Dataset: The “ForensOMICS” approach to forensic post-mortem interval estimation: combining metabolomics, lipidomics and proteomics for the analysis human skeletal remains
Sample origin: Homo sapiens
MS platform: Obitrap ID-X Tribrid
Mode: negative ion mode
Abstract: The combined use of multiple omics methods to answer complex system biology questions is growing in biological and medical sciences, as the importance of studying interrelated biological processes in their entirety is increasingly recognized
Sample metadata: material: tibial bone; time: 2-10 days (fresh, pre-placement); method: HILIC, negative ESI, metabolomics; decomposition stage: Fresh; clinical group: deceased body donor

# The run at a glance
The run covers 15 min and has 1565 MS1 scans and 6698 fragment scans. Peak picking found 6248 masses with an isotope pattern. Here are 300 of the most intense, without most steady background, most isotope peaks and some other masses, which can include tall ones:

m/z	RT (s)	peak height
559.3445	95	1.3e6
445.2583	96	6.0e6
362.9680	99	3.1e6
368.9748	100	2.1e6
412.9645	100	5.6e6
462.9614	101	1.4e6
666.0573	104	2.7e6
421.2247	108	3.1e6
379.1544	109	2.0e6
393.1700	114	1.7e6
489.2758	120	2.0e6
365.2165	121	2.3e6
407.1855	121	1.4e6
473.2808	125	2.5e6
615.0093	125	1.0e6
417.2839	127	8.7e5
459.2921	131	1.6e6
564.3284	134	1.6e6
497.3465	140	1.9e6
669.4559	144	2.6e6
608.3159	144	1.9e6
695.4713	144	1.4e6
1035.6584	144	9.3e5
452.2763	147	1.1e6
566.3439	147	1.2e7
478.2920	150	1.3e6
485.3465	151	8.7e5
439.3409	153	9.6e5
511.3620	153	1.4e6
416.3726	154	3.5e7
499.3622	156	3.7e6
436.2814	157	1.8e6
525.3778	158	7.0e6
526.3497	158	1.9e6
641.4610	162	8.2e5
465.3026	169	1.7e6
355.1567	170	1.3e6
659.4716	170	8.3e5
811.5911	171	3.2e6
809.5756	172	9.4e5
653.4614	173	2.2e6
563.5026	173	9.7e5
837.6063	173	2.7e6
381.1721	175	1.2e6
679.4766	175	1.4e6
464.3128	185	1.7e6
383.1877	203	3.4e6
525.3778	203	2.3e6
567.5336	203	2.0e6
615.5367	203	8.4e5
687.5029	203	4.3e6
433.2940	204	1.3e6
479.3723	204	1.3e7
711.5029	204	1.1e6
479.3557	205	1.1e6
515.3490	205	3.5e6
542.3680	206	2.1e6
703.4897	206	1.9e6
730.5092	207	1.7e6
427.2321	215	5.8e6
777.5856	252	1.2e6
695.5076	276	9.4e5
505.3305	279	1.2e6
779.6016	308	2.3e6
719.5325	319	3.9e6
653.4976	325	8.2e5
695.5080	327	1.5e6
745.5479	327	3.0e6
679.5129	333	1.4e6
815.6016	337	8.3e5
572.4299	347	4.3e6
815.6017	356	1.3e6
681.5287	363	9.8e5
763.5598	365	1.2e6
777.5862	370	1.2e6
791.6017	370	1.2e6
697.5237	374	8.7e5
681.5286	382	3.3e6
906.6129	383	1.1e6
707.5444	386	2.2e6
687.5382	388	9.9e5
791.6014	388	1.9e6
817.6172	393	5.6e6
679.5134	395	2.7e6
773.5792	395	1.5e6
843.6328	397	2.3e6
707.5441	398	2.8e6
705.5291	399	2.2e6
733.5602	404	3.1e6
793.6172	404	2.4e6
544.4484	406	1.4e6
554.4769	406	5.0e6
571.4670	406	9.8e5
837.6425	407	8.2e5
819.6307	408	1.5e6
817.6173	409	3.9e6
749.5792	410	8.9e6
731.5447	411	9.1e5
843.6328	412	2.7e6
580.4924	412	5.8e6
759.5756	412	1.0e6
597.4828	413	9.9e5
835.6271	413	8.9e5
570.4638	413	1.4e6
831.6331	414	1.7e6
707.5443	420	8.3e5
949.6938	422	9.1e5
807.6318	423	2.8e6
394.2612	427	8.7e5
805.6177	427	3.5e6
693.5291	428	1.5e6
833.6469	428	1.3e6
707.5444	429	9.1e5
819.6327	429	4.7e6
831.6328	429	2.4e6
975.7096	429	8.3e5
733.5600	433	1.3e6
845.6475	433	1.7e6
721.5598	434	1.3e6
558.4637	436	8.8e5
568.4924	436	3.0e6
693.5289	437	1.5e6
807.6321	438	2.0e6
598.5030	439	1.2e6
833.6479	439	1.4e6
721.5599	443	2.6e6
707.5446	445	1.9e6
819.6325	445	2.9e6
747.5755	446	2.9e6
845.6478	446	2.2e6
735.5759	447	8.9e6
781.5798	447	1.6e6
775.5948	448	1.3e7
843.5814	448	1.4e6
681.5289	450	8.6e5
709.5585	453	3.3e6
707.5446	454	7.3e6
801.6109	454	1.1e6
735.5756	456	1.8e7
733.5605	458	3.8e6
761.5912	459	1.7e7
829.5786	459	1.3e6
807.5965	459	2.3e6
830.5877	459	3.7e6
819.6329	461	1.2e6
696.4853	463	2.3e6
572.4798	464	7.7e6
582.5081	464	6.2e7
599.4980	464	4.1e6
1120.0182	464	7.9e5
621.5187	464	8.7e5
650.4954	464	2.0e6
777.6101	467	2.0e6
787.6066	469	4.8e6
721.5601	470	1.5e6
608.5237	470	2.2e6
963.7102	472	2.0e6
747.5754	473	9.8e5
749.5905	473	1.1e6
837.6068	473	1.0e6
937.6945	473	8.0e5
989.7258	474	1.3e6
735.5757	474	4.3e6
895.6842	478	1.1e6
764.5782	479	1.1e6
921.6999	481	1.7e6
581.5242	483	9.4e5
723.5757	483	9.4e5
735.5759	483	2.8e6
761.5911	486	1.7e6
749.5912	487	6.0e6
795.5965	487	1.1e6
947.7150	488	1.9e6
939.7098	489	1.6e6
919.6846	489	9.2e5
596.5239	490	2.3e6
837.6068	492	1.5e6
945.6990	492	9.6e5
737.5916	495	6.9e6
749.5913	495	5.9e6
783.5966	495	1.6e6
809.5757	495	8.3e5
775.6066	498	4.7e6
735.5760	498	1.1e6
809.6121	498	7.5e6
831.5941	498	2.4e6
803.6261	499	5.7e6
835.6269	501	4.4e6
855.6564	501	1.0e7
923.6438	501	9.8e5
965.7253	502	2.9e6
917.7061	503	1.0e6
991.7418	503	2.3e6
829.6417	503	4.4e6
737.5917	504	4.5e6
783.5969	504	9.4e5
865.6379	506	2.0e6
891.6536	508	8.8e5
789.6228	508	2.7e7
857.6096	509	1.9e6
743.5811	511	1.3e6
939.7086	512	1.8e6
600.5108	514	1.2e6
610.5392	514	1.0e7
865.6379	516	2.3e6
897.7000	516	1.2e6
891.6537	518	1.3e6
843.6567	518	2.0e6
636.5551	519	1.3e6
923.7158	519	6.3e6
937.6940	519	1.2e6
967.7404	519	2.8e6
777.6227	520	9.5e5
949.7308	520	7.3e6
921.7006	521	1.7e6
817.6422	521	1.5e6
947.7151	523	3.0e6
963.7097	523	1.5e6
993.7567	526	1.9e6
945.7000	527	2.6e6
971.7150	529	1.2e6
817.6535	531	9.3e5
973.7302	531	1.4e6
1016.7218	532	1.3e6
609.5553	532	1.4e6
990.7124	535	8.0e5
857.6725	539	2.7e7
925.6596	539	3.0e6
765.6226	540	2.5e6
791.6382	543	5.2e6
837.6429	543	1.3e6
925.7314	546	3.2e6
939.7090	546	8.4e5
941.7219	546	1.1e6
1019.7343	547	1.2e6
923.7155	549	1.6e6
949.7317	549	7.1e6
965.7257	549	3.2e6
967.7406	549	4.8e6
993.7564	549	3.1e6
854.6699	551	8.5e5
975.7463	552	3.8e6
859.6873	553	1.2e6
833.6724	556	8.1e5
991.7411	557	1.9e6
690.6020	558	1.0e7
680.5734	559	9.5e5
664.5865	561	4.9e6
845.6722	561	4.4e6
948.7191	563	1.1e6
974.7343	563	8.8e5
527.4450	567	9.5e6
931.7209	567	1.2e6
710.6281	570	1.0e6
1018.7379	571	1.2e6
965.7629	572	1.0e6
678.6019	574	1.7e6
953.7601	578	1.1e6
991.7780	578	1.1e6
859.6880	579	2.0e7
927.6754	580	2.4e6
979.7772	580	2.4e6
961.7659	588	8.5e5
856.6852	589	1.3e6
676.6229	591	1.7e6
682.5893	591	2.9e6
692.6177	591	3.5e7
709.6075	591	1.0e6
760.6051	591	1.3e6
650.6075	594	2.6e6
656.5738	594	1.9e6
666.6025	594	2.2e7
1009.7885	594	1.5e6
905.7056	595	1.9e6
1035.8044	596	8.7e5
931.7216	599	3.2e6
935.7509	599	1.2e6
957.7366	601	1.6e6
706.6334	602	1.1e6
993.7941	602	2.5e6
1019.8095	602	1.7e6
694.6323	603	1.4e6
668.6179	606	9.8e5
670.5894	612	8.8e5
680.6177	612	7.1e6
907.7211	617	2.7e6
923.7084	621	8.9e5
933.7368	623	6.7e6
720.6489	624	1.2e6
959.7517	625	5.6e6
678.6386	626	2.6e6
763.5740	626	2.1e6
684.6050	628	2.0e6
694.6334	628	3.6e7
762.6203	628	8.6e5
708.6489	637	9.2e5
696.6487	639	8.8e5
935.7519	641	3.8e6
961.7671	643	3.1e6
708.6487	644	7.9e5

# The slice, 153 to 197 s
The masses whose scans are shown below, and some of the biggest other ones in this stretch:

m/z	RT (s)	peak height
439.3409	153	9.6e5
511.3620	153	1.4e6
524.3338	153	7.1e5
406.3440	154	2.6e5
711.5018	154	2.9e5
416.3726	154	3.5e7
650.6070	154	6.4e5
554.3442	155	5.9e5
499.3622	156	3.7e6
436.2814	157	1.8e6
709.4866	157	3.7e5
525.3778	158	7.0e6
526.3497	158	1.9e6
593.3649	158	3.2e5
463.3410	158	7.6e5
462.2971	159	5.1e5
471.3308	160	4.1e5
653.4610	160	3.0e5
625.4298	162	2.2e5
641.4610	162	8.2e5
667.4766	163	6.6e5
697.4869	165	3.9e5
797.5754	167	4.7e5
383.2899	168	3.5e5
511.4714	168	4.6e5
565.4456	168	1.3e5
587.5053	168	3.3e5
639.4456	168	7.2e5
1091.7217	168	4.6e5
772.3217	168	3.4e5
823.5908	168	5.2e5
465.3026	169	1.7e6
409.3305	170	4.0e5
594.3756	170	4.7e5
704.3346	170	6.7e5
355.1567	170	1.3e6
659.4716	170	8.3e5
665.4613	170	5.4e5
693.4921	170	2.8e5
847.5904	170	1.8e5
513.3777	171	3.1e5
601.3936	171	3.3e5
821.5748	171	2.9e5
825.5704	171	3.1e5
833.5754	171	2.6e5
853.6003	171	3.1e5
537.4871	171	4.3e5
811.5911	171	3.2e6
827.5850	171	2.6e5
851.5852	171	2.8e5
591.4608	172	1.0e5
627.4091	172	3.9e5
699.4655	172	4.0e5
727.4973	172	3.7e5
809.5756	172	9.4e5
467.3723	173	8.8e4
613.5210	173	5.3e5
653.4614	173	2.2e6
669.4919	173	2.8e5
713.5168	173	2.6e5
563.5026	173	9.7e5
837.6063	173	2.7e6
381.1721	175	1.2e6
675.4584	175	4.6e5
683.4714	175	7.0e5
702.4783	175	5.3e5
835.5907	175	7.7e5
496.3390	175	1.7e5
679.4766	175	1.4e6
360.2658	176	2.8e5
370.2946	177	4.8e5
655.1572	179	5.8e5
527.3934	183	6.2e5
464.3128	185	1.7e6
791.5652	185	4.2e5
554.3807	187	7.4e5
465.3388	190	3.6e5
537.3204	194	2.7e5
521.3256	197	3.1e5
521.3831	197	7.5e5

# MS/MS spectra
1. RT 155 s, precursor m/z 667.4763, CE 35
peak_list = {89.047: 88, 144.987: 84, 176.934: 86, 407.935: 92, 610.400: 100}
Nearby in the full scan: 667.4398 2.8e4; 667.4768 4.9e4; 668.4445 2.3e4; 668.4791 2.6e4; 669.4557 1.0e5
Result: Composition C38H67O9-; not identified further. A better scan would help confirm this. Much of the strong signal is not assigned to this ion.

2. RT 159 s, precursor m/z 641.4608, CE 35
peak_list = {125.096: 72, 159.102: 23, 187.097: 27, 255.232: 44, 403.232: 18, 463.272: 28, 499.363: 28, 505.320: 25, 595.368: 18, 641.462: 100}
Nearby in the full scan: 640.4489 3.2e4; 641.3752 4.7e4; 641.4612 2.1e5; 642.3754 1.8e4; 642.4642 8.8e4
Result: Tentative composition C36H65O9-.
Peak formulas, by exact mass: 125.096 C8H13O-; 159.102 C8H15O3-; 187.097 C9H15O4-; 255.232 C16H31O2-; 403.232 C20H35O8-; 499.363 C28H51O7-; 641.462 precursor

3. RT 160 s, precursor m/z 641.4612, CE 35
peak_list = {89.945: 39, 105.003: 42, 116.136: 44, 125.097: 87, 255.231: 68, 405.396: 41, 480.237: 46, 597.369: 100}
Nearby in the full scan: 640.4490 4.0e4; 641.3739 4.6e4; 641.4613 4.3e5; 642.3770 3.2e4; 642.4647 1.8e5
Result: Composition C36H65O9-; not identified further. A better scan would help confirm this. Much of the strong signal is not assigned to this ion.

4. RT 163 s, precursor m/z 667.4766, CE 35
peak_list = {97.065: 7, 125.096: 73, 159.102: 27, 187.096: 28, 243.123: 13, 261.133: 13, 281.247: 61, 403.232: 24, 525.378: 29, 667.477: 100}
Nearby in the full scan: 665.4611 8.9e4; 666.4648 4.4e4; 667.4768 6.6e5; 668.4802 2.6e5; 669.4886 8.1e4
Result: Composition C38H67O9-; not identified further.
Peak formulas, by exact mass: 97.065 C6H9O-; 125.096 C8H13O-; 159.102 C8H15O3-; 187.096 C9H15O4-; 243.123 C12H19O5-; 261.133 C12H21O6-; 281.247 C18H33O2-; 403.232 C20H35O8-; 525.378 C30H53O7-; 667.477 precursor

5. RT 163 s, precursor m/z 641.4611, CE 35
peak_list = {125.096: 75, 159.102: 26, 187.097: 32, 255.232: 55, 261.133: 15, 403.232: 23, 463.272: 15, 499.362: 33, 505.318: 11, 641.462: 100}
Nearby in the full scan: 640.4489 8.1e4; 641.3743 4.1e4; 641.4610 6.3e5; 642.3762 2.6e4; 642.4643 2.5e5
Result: Composition C36H65O9-; not identified further.
Peak formulas, by exact mass: 125.096 C8H13O-; 159.102 C8H15O3-; 187.097 C9H15O4-; 255.232 C16H31O2-; 261.133 C12H21O6-; 403.232 C20H35O8-; 499.362 C28H51O7-; 641.462 precursor

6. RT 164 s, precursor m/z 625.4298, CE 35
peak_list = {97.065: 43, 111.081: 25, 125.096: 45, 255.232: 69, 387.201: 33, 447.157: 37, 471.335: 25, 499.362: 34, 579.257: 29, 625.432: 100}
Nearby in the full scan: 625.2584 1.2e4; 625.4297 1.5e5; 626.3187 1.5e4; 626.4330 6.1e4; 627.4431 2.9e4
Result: Tentative composition C35H61O9-.
Peak formulas, by exact mass: 97.065 C6H9O-; 111.081 C7H11O-; 125.096 C8H13O-; 255.232 C16H31O2-; 387.201 C19H31O8-; 499.362 C28H51O7-; 625.432 precursor

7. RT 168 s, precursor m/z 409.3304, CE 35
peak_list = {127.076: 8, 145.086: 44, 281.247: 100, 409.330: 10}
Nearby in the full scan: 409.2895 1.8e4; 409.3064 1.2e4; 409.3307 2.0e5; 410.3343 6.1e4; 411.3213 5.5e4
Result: Ion C25H45O4-, likely [M-H]- of C25H46O4; structure open.
Peak formulas, by exact mass: 127.076 C7H11O2-; 145.086 C7H13O3-; 281.247 C18H33O2-; 409.330 precursor

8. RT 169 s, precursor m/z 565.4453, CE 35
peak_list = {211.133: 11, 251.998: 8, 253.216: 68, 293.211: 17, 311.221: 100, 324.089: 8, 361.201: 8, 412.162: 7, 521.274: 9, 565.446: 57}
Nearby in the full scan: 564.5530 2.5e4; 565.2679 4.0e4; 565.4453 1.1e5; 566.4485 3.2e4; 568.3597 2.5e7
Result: Composition C34H61O6-; not identified further.
Peak formulas, by exact mass: 211.133 C12H19O3-; 253.216 C16H29O2-; 293.211 C18H29O3-; 311.221 C18H31O4-; 565.446 precursor

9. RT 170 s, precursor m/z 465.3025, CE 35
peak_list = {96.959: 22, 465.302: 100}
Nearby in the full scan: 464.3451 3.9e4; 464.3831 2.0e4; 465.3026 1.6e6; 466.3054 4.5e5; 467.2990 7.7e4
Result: [M-H]- of C27H46O4S; a weak lead is cholesterol sulfate, CC(C)CCCC(C)C1CCC2C3CC=C4CC(OS(=O)(=O)O)CCC4(C)C3CCC12C or something close to it. A better scan would help confirm this.
Peak formulas, by exact mass: 96.959 HO4S-; 465.302 precursor
Structure candidates for C27H46O4S [M-H]-, most likely first: cholesterol sulfate, CC(C)CCCC(C)C1CCC2C3CC=C4CC(OS(=O)(=O)O)CCC4(C)C3CCC12C: 42%; CC(CCC(C)(C)C)C1CCC2C3CC=C4CC(OS(=O)(=O)O)CCC4(C)C3CCC12C: 6%; CC(C)CCCC(C)C1CC2C3CC=C4CC(OS(=O)(=O)O)CCC4(C)C3CCC2(C)C1: 4%; 5a-cholest-7-en-3b-ol sulfate, CC(C)CCCC(C)C1CCC2C3=CCC4CC(OS(=O)(=O)O)CCC4(C)C3CCC21C: 4%; something else: 44%

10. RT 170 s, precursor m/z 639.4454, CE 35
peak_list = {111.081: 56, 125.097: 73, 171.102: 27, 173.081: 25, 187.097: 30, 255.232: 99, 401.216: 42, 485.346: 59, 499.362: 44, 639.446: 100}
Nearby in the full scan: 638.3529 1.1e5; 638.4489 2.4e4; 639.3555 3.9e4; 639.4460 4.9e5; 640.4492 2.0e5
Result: Composition C36H63O9-; not identified further. Class: Glycerolipids.
Peak formulas, by exact mass: 111.081 C7H11O-; 125.097 C8H13O-; 171.102 C9H15O3-; 173.081 C8H13O4-; 187.097 C9H15O4-; 255.232 C16H31O2-; 401.216 C20H33O8-; 485.346 C27H49O7-; 499.362 C28H51O7-; 639.446 precursor

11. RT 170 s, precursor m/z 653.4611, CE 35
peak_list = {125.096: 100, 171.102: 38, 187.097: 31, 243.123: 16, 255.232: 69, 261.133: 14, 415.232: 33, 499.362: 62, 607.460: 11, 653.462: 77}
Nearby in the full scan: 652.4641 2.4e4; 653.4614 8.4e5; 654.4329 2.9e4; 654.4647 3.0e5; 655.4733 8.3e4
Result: Composition C37H65O9-; not identified further. Class: Glycerolipids.
Peak formulas, by exact mass: 125.096 C8H13O-; 171.102 C9H15O3-; 187.097 C9H15O4-; 243.123 C12H19O5-; 255.232 C16H31O2-; 261.133 C12H21O6-; 415.232 C21H35O8-; 499.362 C28H51O7-; 653.462 precursor

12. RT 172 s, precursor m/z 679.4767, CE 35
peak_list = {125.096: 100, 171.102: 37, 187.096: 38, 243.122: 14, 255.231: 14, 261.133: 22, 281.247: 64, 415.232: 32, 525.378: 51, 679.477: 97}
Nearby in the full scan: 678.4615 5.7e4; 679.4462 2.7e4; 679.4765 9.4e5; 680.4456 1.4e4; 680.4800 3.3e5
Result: Composition C39H67O9-; not identified further. Class: Glycerolipids.
Peak formulas, by exact mass: 125.096 C8H13O-; 171.102 C9H15O3-; 187.096 C9H15O4-; 243.122 C12H19O5-; 255.231 C16H31O2-; 261.133 C12H21O6-; 281.247 C18H33O2-; 415.232 C21H35O8-; 525.378 C30H53O7-; 679.477 precursor

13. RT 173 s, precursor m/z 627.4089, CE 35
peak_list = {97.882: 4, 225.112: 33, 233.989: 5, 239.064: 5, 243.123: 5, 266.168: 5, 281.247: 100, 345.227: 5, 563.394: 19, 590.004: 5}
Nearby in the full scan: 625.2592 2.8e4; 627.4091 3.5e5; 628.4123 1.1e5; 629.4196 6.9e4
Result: Ion C34H59O10-, likely [M+HCOO]- of C33H58O8; structure open.
Peak formulas, by exact mass: 225.112 C12H17O4-; 243.123 C12H19O5-; 281.247 C18H33O2-; 345.227 C18H33O6-; 563.394 C33H55O7- loss of CH2O2 + H2O

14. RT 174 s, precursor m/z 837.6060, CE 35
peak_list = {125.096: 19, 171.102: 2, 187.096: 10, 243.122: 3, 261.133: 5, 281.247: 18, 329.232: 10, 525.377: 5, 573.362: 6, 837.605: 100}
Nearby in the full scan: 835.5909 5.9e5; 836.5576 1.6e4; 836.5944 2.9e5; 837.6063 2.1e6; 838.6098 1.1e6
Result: Ion C48H85O11-, likely [M-H]- of C48H86O11; structure open.
Peak formulas, by exact mass: 125.096 C8H13O-; 171.102 C9H15O3-; 187.096 C9H15O4-; 243.122 C12H19O5-; 261.133 C12H21O6-; 281.247 C18H33O2-; 329.232 C18H33O5-; 525.377 C30H53O7-; 573.362 C30H53O10-; 837.605 precursor

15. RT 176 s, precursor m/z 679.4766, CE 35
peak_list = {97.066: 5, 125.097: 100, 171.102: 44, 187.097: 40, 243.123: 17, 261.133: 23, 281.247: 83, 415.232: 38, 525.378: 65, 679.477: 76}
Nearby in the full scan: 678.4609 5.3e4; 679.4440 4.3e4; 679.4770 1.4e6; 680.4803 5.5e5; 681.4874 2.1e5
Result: Composition C39H67O9-; not identified further. Class: Glycerolipids.
Peak formulas, by exact mass: 97.066 C6H9O-; 125.097 C8H13O-; 171.102 C9H15O3-; 187.097 C9H15O4-; 243.123 C12H19O5-; 261.133 C12H21O6-; 281.247 C18H33O2-; 415.232 C21H35O8-; 525.378 C30H53O7-; 679.477 precursor

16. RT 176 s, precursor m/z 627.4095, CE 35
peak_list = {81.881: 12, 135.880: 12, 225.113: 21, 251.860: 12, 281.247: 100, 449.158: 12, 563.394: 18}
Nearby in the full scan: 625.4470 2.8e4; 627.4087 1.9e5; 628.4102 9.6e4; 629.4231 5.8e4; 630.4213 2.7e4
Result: Ion C34H59O10-, likely [M+HCOO]- of C33H58O8; structure open.
Peak formulas, by exact mass: 225.113 C12H17O4-; 281.247 C18H33O2-

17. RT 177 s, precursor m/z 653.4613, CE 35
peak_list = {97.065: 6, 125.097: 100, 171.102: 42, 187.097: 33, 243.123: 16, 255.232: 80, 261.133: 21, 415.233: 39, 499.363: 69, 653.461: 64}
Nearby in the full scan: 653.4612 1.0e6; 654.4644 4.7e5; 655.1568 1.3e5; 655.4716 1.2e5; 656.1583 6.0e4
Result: Composition C37H65O9-; not identified further.
Peak formulas, by exact mass: 97.065 C6H9O-; 125.097 C8H13O-; 171.102 C9H15O3-; 187.097 C9H15O4-; 243.123 C12H19O5-; 255.232 C16H31O2-; 261.133 C12H21O6-; 415.233 C21H35O8-; 499.363 C28H51O7-; 653.461 precursor

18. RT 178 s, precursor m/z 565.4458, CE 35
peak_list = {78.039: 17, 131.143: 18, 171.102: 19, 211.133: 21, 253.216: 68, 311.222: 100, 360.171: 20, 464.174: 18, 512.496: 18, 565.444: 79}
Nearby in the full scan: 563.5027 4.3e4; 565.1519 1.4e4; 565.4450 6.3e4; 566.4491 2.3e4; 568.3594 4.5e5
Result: Composition C34H61O6-; not identified further.
Peak formulas, by exact mass: 131.143 C8H19O-; 171.102 C9H15O3-; 211.133 C12H19O3-; 253.216 C16H29O2-; 311.222 C18H31O4-; 565.444 precursor

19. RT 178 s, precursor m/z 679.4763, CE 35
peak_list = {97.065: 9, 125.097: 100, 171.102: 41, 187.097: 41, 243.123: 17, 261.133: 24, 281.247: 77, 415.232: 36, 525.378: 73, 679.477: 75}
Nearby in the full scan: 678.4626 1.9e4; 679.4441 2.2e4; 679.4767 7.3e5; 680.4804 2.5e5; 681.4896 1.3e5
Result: Composition C39H67O9-; not identified further.
Peak formulas, by exact mass: 97.065 C6H9O-; 125.097 C8H13O-; 171.102 C9H15O3-; 187.097 C9H15O4-; 243.123 C12H19O5-; 261.133 C12H21O6-; 281.247 C18H33O2-; 415.232 C21H35O8-; 525.378 C30H53O7-; 679.477 precursor

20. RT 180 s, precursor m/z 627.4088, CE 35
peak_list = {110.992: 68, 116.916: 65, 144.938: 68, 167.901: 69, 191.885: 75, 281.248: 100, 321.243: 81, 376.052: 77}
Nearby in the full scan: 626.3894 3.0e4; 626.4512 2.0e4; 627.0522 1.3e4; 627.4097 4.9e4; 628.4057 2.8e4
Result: Tentative composition C34H59O10-. Much of the strong signal is not assigned to this ion.

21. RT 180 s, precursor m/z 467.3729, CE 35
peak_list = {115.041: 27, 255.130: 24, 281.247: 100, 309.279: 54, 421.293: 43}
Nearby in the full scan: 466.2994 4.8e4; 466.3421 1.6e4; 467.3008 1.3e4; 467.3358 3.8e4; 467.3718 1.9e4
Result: Tentative composition C28H51O5-. The spectrum may be mixed.
Peak formulas, by exact mass: 281.247 C18H33O2-; 309.279 C20H37O2-

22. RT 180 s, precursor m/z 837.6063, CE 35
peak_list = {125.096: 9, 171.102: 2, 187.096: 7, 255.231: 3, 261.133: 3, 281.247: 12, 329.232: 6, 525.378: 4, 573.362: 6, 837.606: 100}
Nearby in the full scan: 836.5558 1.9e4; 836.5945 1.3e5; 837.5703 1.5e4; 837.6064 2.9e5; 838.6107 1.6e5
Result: Ion C48H85O11-, likely [M-H]- of C48H86O11; structure open.
Peak formulas, by exact mass: 125.096 C8H13O-; 171.102 C9H15O3-; 187.096 C9H15O4-; 255.231 C16H31O2-; 261.133 C12H21O6-; 281.247 C18H33O2-; 329.232 C18H33O5-; 525.378 C30H53O7-; 573.362 C30H53O10-; 837.606 precursor

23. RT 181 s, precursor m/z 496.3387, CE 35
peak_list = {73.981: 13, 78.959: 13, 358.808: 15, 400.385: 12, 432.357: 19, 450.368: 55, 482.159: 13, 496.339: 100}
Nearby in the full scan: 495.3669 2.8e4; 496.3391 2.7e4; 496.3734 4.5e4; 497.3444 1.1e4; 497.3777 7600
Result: Tentative composition C24H51NO7P-. A better scan would help confirm this. The spectrum may be mixed.

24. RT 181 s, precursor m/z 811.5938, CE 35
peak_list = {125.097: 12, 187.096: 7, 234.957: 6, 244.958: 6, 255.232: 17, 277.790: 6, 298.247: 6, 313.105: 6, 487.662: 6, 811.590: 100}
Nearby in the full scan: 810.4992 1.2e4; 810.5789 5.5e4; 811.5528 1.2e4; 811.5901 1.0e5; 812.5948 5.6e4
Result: Tentative composition C46H83O11-. A better scan would help confirm this.

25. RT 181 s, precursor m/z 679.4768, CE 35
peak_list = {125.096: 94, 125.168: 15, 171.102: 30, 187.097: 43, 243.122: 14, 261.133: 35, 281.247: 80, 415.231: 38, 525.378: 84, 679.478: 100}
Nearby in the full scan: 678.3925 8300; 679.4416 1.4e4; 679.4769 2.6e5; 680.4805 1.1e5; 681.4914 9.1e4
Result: Composition C39H67O9-; not identified further.
Peak formulas, by exact mass: 125.096 C8H13O-; 171.102 C9H15O3-; 187.097 C9H15O4-; 243.122 C12H19O5-; 261.133 C12H21O6-; 281.247 C18H33O2-; 415.231 C21H35O8-; 525.378 C30H53O7-; 679.478 precursor

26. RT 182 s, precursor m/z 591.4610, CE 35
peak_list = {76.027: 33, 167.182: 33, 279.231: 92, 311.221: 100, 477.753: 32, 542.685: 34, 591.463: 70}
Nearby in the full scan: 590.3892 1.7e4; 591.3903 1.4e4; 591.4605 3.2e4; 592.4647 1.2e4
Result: Tentative composition C36H63O6-.
Peak formulas, by exact mass: 279.231 C18H31O2-; 311.221 C18H31O4-; 591.463 precursor

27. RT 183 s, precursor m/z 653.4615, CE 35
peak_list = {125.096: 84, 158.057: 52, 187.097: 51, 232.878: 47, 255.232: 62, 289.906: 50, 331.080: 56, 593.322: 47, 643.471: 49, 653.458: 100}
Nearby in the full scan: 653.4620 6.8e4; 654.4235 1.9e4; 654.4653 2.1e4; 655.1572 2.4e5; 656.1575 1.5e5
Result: Composition C37H65O9-; not identified further. A better scan would help confirm this.

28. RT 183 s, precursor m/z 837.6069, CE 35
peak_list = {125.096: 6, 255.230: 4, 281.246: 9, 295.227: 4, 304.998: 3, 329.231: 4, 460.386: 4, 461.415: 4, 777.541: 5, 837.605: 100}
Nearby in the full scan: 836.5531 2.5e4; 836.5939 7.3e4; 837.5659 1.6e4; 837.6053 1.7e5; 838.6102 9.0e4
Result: Tentative composition C48H85O11-. A better scan would help confirm this.

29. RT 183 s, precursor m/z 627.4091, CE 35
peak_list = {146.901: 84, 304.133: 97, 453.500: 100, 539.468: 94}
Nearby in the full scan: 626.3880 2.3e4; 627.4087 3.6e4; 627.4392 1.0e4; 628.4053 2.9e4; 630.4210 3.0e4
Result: Composition C34H59O10-; not identified further. A better scan would help confirm this. Much of the strong signal is not assigned to this ion.

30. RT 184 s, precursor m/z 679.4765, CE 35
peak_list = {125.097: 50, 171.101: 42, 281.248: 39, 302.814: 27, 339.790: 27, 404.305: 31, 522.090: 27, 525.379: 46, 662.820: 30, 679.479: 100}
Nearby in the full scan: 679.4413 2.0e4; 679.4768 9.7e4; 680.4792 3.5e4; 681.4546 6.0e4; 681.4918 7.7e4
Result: Composition C39H67O9-; not identified further. A better scan would help confirm this.

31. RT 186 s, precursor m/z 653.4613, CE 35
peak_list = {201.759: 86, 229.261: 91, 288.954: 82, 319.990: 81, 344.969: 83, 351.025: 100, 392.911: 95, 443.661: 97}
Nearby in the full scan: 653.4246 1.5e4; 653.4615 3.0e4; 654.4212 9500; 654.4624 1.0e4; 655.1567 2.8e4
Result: Composition C37H65O9-; not identified further. A better scan would help confirm this. Much of the strong signal is not assigned to this ion.

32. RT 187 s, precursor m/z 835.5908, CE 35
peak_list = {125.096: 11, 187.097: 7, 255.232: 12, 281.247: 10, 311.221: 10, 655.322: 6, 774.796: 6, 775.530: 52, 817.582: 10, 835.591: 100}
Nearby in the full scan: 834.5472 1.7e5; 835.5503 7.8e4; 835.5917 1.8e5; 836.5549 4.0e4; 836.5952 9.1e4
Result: No annotation.

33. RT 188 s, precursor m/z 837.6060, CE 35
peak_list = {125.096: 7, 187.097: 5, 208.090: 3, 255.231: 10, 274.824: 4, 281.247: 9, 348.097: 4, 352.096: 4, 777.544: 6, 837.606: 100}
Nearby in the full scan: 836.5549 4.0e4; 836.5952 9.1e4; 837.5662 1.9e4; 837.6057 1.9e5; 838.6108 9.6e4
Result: Not annotated.

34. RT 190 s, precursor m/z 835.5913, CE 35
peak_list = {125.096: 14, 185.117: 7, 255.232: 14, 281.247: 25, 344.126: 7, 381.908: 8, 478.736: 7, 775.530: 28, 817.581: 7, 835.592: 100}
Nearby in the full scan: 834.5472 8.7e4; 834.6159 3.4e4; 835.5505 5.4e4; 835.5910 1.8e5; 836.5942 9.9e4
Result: Unknown.

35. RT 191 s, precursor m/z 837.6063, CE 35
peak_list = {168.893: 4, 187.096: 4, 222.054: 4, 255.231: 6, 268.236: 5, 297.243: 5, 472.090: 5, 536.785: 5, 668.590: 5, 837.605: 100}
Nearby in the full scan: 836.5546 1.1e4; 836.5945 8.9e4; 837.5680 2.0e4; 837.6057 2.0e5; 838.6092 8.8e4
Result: Tentative composition C48H85O11-. A better scan would help confirm this.

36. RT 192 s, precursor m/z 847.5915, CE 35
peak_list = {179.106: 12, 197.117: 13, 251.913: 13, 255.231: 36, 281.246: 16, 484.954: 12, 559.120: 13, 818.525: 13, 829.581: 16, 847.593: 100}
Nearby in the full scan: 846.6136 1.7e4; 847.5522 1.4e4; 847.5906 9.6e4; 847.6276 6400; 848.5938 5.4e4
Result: Losses from the precursor: H2O to 829.581.

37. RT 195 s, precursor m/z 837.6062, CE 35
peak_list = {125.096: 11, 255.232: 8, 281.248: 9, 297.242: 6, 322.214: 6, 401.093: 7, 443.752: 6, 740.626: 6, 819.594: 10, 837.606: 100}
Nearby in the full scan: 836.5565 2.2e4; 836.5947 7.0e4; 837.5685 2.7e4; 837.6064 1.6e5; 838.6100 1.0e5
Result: Losses from the precursor: H2O to 819.594.

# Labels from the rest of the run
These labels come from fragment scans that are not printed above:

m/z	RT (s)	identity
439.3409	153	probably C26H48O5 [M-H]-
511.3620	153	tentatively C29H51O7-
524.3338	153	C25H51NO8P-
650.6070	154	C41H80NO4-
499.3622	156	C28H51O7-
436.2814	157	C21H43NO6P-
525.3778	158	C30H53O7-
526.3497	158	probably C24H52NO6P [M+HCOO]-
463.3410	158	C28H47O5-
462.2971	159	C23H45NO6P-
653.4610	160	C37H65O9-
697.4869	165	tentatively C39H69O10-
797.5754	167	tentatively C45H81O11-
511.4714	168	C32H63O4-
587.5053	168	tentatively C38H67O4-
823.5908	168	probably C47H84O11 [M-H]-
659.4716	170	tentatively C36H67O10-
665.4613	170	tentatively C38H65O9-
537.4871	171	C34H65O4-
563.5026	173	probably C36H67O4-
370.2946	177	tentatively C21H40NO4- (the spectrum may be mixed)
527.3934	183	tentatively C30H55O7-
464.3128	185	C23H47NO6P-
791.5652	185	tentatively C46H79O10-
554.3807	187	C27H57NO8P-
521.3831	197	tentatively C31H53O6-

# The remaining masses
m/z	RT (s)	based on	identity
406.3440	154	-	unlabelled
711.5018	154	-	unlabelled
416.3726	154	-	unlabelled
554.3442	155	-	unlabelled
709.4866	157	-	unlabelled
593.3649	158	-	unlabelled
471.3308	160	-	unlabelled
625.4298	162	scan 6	tentatively C35H61O9-
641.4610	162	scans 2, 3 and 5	tentatively C36H65O9-
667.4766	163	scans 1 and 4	probably C38H67O9- (the spectrum may be mixed)
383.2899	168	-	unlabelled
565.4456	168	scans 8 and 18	C34H61O6-
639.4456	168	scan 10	C36H63O9-
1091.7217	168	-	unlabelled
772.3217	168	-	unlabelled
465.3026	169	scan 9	tentatively cholesterol sulfate or an isomer, C27H46O4S [M-H]-
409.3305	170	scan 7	probably C25H46O4 [M-H]-
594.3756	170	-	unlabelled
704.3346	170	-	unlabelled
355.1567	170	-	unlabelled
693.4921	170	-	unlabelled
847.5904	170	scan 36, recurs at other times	unlabelled (perhaps background, or a peak's tail)
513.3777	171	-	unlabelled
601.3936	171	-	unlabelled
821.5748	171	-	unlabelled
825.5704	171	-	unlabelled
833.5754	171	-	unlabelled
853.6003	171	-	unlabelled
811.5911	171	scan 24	tentatively C46H83O11-
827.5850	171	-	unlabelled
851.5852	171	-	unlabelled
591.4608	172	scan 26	tentatively C36H63O6-
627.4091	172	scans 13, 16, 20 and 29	probably C33H58O8 [M+HCOO]-
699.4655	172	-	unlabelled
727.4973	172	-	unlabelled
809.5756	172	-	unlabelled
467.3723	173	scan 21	tentatively C28H51O5- (the spectrum may be mixed)
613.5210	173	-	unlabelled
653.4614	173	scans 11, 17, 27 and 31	C37H65O9-
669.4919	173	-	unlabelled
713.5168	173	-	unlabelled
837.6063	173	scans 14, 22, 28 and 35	probably C48H86O11 [M-H]-
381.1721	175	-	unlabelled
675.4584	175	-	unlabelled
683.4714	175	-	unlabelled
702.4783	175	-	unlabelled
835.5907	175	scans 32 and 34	unlabelled
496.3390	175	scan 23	tentatively C24H51NO7P- (the spectrum may be mixed)
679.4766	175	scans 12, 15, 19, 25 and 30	C39H67O9-
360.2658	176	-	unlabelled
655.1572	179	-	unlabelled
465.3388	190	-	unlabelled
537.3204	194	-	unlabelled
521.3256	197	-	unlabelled